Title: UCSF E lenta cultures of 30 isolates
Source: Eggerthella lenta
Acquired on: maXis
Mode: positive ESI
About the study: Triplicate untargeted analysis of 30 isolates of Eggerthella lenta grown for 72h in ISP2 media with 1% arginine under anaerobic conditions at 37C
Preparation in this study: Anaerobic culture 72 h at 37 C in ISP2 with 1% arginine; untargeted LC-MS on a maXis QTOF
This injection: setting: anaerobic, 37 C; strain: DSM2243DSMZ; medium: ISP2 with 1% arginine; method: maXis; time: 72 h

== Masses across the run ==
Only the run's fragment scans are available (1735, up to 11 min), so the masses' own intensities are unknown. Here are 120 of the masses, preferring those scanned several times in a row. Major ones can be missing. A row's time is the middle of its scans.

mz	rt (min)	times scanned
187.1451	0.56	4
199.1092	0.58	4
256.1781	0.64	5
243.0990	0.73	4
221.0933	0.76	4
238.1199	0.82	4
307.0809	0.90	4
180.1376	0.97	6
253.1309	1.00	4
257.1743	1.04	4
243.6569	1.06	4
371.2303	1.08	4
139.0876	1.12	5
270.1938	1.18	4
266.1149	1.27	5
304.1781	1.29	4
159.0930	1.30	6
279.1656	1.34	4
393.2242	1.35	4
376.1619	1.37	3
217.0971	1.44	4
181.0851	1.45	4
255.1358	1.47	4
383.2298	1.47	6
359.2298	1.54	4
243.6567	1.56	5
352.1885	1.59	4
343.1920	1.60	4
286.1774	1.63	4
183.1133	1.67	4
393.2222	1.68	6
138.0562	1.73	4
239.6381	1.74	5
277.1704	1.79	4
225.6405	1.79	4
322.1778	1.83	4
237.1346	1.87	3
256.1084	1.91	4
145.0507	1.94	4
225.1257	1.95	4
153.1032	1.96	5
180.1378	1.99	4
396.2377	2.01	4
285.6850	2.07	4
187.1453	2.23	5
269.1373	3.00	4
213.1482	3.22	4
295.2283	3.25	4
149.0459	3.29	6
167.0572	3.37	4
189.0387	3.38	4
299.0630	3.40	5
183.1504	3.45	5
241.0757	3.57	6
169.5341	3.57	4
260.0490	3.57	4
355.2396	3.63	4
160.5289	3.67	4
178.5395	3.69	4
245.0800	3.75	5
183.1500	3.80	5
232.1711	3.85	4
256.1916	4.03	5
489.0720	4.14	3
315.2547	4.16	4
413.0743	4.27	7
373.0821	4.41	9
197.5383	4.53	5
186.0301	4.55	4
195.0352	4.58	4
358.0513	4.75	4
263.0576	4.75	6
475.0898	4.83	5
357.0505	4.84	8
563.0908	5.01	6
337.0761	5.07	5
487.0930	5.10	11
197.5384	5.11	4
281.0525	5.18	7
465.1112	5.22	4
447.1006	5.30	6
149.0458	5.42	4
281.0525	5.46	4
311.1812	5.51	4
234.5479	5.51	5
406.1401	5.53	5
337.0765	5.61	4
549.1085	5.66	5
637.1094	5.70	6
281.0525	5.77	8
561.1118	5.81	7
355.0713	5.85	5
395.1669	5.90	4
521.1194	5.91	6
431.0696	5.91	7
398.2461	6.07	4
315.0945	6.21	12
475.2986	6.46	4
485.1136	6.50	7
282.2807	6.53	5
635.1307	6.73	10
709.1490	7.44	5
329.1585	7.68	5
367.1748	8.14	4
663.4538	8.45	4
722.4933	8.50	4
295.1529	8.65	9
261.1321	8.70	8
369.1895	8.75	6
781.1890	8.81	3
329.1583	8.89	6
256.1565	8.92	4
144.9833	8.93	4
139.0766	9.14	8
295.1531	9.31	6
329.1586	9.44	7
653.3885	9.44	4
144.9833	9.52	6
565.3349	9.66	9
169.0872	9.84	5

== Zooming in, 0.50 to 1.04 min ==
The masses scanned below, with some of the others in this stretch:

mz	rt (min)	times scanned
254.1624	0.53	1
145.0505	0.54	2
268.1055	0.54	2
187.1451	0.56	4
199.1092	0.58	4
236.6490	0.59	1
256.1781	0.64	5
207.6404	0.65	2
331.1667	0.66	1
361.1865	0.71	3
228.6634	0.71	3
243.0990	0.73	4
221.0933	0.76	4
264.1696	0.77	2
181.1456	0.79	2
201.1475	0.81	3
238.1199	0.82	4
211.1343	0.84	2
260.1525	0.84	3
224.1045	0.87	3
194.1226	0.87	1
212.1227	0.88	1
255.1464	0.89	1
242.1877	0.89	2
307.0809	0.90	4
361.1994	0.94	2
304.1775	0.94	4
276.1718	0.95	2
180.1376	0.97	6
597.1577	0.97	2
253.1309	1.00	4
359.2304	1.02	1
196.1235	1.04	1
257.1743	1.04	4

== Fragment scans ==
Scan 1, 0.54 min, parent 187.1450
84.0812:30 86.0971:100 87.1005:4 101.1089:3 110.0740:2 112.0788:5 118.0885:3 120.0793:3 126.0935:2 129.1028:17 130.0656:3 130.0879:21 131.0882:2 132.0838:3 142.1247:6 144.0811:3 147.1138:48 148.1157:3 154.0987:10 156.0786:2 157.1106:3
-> The ion is C9H19N2O2+.
Assigned peaks:
- 84.0812 C5H10N+
- 86.0971 C5H12N+
- 129.1028 C6H13N2O+ (C3H6O lost)
- 147.1138 C6H15N2O2+ (C3H4 lost)

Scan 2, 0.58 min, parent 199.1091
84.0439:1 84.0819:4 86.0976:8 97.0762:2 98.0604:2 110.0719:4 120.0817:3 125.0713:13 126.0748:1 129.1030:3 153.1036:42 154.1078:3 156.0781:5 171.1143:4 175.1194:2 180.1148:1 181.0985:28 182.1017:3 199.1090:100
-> C9H15N2O3+; most likely C9H14N2O3 as [M+H]+. No structure assigned.

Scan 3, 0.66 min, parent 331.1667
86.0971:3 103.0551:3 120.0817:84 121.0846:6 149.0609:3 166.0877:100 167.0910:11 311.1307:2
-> Putatively Phenylalanine (C9H11NO2, [2M+H]+): C(N)(Cc1ccccc1)C(=O)O. Belongs to Carboxylic acids and derivatives.
Assigned peaks:
- 103.0551 C8H7+
- 120.0817 C8H10N+ phenylalanine immonium
- 149.0609 C9H9O2+ (piece *C(Cc1ccccc1)C(=O)O)

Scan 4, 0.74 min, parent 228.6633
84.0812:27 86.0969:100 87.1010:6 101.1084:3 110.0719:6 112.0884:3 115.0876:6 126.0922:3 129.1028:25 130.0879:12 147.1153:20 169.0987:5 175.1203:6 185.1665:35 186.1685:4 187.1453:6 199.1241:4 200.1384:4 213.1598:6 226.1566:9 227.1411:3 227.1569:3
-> No annotation.

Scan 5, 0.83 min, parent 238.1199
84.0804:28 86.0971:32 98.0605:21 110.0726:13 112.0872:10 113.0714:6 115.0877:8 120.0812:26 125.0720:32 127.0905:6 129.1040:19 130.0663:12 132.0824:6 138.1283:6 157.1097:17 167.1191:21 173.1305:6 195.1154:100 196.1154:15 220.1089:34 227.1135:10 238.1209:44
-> Best ion formula, uncertain: C11H16N3O3+. This scan alone may not settle the call.
Assigned peaks:
- 84.0804 C5H10N+
- 86.0971 C5H12N+
- 98.0605 C5H8NO+
- 112.0872 C5H10N3+
- 113.0714 C5H9N2O+
- 115.0877 C5H11N2O+
- 120.0812 C8H10N+
- 125.0720 C6H9N2O+
- 130.0663 C9H8N+
- 138.1283 C9H16N+ (C2N2O3 lost)
- 167.1191 C9H15N2O+ (C2HNO2 lost)
- 220.1089 C11H14N3O2+ (H2O lost)
- 238.1209 C11H16N3O3+ (precursor)

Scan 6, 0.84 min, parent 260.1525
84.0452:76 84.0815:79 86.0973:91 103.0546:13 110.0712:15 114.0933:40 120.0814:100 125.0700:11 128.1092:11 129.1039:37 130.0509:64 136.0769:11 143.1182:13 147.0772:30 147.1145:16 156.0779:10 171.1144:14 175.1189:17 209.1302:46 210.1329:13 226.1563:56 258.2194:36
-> Neutral losses: C5H8O4 to 128.1092, C6H10O4 to 114.0933. Fragments with one fitting formula: 110.0712 C5H8N3+, 86.0973 C5H12N+, 84.0815 C5H10N+, 84.0452 C4H6NO+.

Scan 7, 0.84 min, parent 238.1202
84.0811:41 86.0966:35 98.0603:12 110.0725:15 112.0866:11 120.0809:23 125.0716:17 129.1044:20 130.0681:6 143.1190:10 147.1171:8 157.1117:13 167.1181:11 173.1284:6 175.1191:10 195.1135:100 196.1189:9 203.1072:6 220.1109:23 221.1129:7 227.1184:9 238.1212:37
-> Best ion formula, uncertain: C11H16N3O3+. This scan alone may not settle the call.
Assigned peaks:
- 84.0811 C5H10N+
- 86.0966 C5H12N+
- 98.0603 C5H8NO+
- 112.0866 C5H10N3+
- 120.0809 C8H10N+
- 125.0716 C6H9N2O+
- 167.1181 C9H15N2O+ (C2HNO2 lost)
- 195.1135 C10H15N2O2+ (HNCO lost)
- 238.1212 C11H16N3O3+ (precursor)

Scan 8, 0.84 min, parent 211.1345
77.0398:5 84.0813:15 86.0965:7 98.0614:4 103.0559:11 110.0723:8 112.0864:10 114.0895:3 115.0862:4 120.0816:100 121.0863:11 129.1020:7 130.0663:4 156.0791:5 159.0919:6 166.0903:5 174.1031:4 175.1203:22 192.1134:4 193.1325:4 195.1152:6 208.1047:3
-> Unknown.

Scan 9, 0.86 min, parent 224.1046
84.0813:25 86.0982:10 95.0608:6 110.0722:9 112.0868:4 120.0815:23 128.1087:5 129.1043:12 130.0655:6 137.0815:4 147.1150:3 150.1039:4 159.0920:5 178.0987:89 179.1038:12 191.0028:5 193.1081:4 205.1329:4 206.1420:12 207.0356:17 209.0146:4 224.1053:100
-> Neutral losses: CH2O2 to 178.0987. Fragments with one fitting formula: 159.0920 C10H11N2+, 130.0655 C9H8N+, 120.0815 C8H10N+, 95.0608 C5H7N2+, 84.0813 C5H10N+. Formula candidates: C10H14N3O3+, score 0.48.

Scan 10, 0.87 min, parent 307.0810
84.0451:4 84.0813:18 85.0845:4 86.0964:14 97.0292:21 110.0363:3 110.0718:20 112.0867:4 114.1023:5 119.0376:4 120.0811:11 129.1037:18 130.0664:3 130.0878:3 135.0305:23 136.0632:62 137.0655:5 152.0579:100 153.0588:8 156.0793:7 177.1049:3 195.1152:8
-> Fragments with one fitting formula: 120.0811 C8H10N+, 97.0292 C5H5O2+, 86.0964 C5H12N+, 84.0813 C5H10N+. Formula candidates: C9H16N4O6P+, score 0.08.

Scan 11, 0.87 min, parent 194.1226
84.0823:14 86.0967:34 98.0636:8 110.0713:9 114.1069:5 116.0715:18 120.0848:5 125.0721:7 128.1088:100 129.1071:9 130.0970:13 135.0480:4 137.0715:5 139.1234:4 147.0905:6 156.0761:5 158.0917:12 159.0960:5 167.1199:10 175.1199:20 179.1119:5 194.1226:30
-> Fragments with one fitting formula: 86.0967 C5H12N+.

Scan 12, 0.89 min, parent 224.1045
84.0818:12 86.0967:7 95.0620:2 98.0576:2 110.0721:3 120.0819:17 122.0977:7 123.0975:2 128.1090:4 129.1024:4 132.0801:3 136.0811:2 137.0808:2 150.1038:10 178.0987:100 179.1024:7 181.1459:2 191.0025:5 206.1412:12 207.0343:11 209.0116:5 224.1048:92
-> C10H14N3O3+; most likely C10H13N3O3 as [M+H]+. No structure assigned.
Possible structures for C10H13N3O3 [M+H]+ (probability):
- 2-(but-2-enoylamino)-3-(1H-imidazol-5-yl)propanoic acid, CC=CC(=O)NC(Cc1cnc[nH]1)C(=O)O (in silico), p=15%
- C=C(C)C(=O)NC(Cc1cnc[nH]1)C(=O)O, p=4%
- other, p=81%
Assigned peaks:
- 84.0818 C5H10N+
- 120.0819 C8H10N+
- 122.0977 C8H12N+
- 178.0987 C9H12N3O+ (CH2O2 lost)
- 224.1048 C10H14N3O3+ (precursor)

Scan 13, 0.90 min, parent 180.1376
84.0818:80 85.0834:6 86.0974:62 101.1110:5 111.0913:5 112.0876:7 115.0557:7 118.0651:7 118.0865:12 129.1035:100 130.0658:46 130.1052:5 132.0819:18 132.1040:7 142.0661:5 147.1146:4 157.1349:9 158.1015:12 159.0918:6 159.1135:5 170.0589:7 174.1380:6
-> Fragments with one fitting formula: 111.0913 C6H11N2+, 86.0974 C5H12N+, 84.0818 C5H10N+.

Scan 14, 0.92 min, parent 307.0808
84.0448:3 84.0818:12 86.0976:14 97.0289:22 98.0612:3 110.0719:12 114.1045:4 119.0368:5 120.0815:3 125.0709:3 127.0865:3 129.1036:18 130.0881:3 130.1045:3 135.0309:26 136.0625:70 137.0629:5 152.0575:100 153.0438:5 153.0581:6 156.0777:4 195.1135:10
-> Fragments with one fitting formula: 97.0289 C5H5O2+, 84.0818 C5H10N+.

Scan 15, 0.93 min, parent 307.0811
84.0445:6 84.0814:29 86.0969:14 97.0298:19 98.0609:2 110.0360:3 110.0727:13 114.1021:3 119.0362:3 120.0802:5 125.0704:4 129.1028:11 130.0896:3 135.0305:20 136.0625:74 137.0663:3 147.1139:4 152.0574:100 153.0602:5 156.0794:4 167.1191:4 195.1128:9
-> Fragments with one fitting formula: 129.1028 C6H13N2O+, 120.0802 C8H10N+, 86.0969 C5H12N+, 84.0814 C5H10N+, 84.0445 C4H6NO+.

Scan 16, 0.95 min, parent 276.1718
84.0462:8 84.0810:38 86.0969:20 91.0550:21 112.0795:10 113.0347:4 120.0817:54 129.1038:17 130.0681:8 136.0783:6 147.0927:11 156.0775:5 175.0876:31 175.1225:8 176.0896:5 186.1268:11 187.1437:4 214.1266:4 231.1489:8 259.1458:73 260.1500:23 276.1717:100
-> The ion is C15H22N3O2+. Class: Carboxylic acids and derivatives.
Possible structures for C15H21N3O2 [M+H]+ (probability):
- 3-(4-aminobutyl)-6-benzylpiperazine-2,5-dione, NCCCCC1NC(=O)C(Cc2ccccc2)NC1=O, p=41%
- other, p=59%
Assigned peaks:
- 84.0810 C5H10N+
- 86.0969 C5H12N+
- 91.0550 C7H7+
- 113.0347 C4H5N2O2+
- 120.0817 C8H10N+
- 147.0927 C9H11N2+
- 156.0775 C6H10N3O2+
- 175.0876 C10H11N2O+
- 175.1225 C11H15N2+
- 187.1437 C9H19N2O2+ (C6H3N lost)
- 231.1489 C14H19N2O+ (CH3NO lost)
- 259.1458 C15H19N2O2+ (NH3 lost)
- 276.1717 C15H22N3O2+ (precursor)

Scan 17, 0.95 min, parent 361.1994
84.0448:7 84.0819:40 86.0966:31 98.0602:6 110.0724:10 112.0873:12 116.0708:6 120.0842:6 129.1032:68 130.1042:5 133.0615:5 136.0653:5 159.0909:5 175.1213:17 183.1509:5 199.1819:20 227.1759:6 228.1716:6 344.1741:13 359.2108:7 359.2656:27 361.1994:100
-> Best ion formula, uncertain: C17H25N6O3+.
Possible structures for C17H24N6O3 [M+H]+ (probability):
- N=C(N)NCCCC(N)C(=O)NC(Cc1c[nH]c2ccccc12)C(=O)O, p=43%
- other, p=57%
Assigned peaks:
- 84.0448 C4H6NO+
- 84.0819 C5H10N+
- 86.0966 C5H12N+
- 98.0602 C5H8NO+
- 112.0873 C5H10N3+
- 116.0708 C5H10NO2+
- 129.1032 C6H13N2O+
- 133.0615 C4H9N2O3+
- 228.1716 C11H22N3O2+
- 344.1741 C17H22N5O3+ (NH3 lost)
- 361.1994 C17H25N6O3+ (precursor)

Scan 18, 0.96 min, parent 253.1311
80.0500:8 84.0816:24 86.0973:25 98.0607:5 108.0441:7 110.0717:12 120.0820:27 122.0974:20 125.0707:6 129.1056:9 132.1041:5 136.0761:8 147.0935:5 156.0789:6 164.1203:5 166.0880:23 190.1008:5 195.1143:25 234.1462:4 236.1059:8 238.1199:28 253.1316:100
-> C11H17N4O3+; most likely C11H16N4O3 as [M+H]+. No structure assigned. This scan alone may not settle the call.
Assigned peaks:
- 80.0500 C5H6N+
- 84.0816 C5H10N+
- 86.0973 C5H12N+
- 98.0607 C5H8NO+
- 108.0441 C6H6NO+
- 110.0717 C5H8N3+
- 120.0820 C8H10N+
- 122.0974 C8H12N+
- 125.0707 C6H9N2O+
- 136.0761 C8H10NO+
- 195.1143 C10H15N2O2+ (CH2N2O lost)
- 253.1316 C11H17N4O3+ (precursor)

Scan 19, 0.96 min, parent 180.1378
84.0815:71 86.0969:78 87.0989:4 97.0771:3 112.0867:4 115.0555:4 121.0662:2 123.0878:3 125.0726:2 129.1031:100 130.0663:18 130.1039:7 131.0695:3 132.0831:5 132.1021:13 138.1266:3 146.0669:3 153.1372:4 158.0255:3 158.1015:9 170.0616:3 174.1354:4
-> Best ion formula, uncertain: C11H18NO+. This spectrum alone may not be enough to confirm it.
Assigned peaks:
- 84.0815 C5H10N+ (C6H8O lost)
- 86.0969 C5H12N+ (C6H6O lost)

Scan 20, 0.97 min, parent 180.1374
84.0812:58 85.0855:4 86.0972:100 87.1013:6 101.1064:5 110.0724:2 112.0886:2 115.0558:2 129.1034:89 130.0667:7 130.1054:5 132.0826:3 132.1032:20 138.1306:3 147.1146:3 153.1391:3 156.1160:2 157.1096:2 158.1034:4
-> Best ion formula, uncertain: C11H18NO+. This spectrum alone may not be enough to confirm it.
Assigned peaks:
- 84.0812 C5H10N+ (C6H8O lost)
- 86.0972 C5H12N+ (C6H6O lost)

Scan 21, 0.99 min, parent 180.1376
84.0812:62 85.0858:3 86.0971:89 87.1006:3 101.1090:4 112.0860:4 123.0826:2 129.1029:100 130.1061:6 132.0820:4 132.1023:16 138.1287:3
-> Best ion formula, uncertain: C11H18NO+. This spectrum alone may not be enough to confirm it.
Assigned peaks:
- 84.0812 C5H10N+ (C6H8O lost)
- 86.0971 C5H12N+ (C6H6O lost)

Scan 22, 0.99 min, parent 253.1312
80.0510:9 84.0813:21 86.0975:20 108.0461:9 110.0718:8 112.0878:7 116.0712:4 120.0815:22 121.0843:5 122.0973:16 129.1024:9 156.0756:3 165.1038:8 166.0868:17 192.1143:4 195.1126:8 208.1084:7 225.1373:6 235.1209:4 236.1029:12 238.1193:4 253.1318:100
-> C11H17N4O3+; most likely C11H16N4O3 as [M+H]+. No structure assigned. This scan alone may not settle the call.
Assigned peaks:
- 84.0813 C5H10N+
- 86.0975 C5H12N+
- 110.0718 C5H8N3+
- 112.0878 C5H10N3+
- 116.0712 C5H10NO2+
- 120.0815 C8H10N+
- 122.0973 C8H12N+
- 129.1024 C6H13N2O+
- 166.0868 C9H12NO2+ (C2H5N3O lost)
- 192.1143 C10H14N3O+ (CH3NO2 lost)
- 195.1126 C10H15N2O2+ (CH2N2O lost)
- 208.1084 C10H14N3O2+ (CH3NO lost)
- 235.1209 C11H15N4O2+ (H2O lost)
- 236.1029 C11H14N3O3+ (NH3 lost)
- 253.1318 C11H17N4O3+ (precursor)

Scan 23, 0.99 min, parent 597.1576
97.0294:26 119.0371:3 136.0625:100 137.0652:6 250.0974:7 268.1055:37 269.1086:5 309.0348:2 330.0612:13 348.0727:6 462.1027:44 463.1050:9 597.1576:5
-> C20H26N10O10P+; most likely C20H25N10O10P as [M+H]+. No structure assigned. Class: Purine nucleotides.
Possible structures for C20H25N10O10P [M+H]+ (probability):
- Nc1ncnc2c1ncn2C1OC(COP(=O)(O)OC2C(CO)OC(n3cnc4c(N)ncnc43)C2O)C(O)C1O, p=46%
- Nc1ncnc2c1ncn2C1OC(COP(=O)(O)OC2C(O)C(CO)OC2n2cnc3c(N)ncnc32)C(O)C1O, p=18%
- Nc1ncnc2c1ncn2C1OC(COP(=O)(O)OCC2OC(n3cnc4c(N)ncnc43)C(O)C2O)C(O)C1O, p=3%
- Nc1ncnc2c1ncn2C1OC(CO)C(OP(=O)(O)OC2C(CO)OC(n3cnc4c(N)ncnc43)C2O)C1O, p=3%
- other, p=30%
Assigned peaks:
- 97.0294 C5H5O2+
- 136.0625 C5H6N5+
- 597.1576 C20H26N10O10P+ (precursor)

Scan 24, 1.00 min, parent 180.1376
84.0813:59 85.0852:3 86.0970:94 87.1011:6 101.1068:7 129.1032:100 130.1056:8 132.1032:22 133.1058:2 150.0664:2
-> Best ion formula, uncertain: C11H18NO+. This spectrum alone may not be enough to confirm it.
Assigned peaks:
- 84.0813 C5H10N+ (C6H8O lost)
- 86.0970 C5H12N+ (C6H6O lost)

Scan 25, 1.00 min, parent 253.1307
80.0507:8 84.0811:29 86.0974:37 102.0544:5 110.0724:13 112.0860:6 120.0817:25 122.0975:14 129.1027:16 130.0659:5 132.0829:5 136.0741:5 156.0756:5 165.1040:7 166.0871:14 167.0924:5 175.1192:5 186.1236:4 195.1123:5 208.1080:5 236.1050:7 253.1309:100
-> C11H17N4O3+; most likely C11H16N4O3 as [M+H]+. No structure assigned.
Assigned peaks:
- 84.0811 C5H10N+
- 86.0974 C5H12N+
- 102.0544 C4H8NO2+
- 110.0724 C5H8N3+
- 120.0817 C8H10N+
- 122.0975 C8H12N+
- 129.1027 C6H13N2O+
- 130.0659 C9H8N+
- 136.0741 C6H8N4+•
- 166.0871 C9H12NO2+ (C2H5N3O lost)
- 186.1236 C8H16N3O2+ (C3HNO lost)
- 195.1123 C10H15N2O2+ (CH2N2O lost)
- 208.1080 C10H14N3O2+ (CH3NO lost)
- 253.1309 C11H17N4O3+ (precursor)

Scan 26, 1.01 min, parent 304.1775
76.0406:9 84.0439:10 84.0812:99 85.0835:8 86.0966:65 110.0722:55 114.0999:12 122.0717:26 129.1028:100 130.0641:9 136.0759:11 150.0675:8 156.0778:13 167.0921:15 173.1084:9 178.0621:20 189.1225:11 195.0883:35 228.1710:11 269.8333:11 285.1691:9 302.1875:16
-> Best ion formula, uncertain: C14H26NO6+. This spectrum alone may not be enough to confirm it.
Assigned peaks:
- 167.0921 C6H15O5+

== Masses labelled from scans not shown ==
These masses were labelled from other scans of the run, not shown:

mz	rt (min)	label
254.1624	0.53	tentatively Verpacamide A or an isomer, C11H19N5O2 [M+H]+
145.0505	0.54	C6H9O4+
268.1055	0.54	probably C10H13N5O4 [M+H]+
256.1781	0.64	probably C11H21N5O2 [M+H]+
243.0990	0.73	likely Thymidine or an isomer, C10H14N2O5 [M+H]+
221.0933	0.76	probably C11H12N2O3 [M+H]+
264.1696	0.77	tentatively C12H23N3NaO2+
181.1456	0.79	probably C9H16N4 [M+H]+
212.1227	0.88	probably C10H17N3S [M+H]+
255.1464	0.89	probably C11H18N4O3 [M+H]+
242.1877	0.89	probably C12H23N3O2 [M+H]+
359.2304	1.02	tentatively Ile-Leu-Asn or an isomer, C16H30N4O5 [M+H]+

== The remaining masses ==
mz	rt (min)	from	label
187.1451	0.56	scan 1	C9H19N2O2+
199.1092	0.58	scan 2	probably C9H14N2O3 [M+H]+
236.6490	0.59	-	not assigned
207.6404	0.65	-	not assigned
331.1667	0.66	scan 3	putatively Phenylalanine, C9H11NO2 [2M+H]+
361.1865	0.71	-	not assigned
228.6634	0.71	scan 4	not assigned
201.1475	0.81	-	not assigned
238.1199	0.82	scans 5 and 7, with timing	probably [M+NH4]+ of the molecule that gives 221.0933 (C11H12N2O3)
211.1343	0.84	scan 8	not assigned
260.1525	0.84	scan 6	not assigned
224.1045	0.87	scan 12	probably C10H13N3O3 [M+H]+
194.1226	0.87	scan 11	not assigned
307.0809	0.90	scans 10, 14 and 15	not assigned
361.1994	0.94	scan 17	tentatively C17H25N6O3+
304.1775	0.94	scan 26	tentatively C14H26NO6+
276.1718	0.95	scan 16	C15H22N3O2+
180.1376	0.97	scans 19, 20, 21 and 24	tentatively C11H18NO+
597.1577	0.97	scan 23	probably C20H25N10O10P [M+H]+
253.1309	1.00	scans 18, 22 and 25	probably C11H16N4O3 [M+H]+
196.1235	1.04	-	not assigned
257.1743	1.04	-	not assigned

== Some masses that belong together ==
- At 0.76 min, 2 masses probably come from one molecule, C11H12N2O3: 221.0933 [M+H]+ and 238.1199 [M+NH4]+.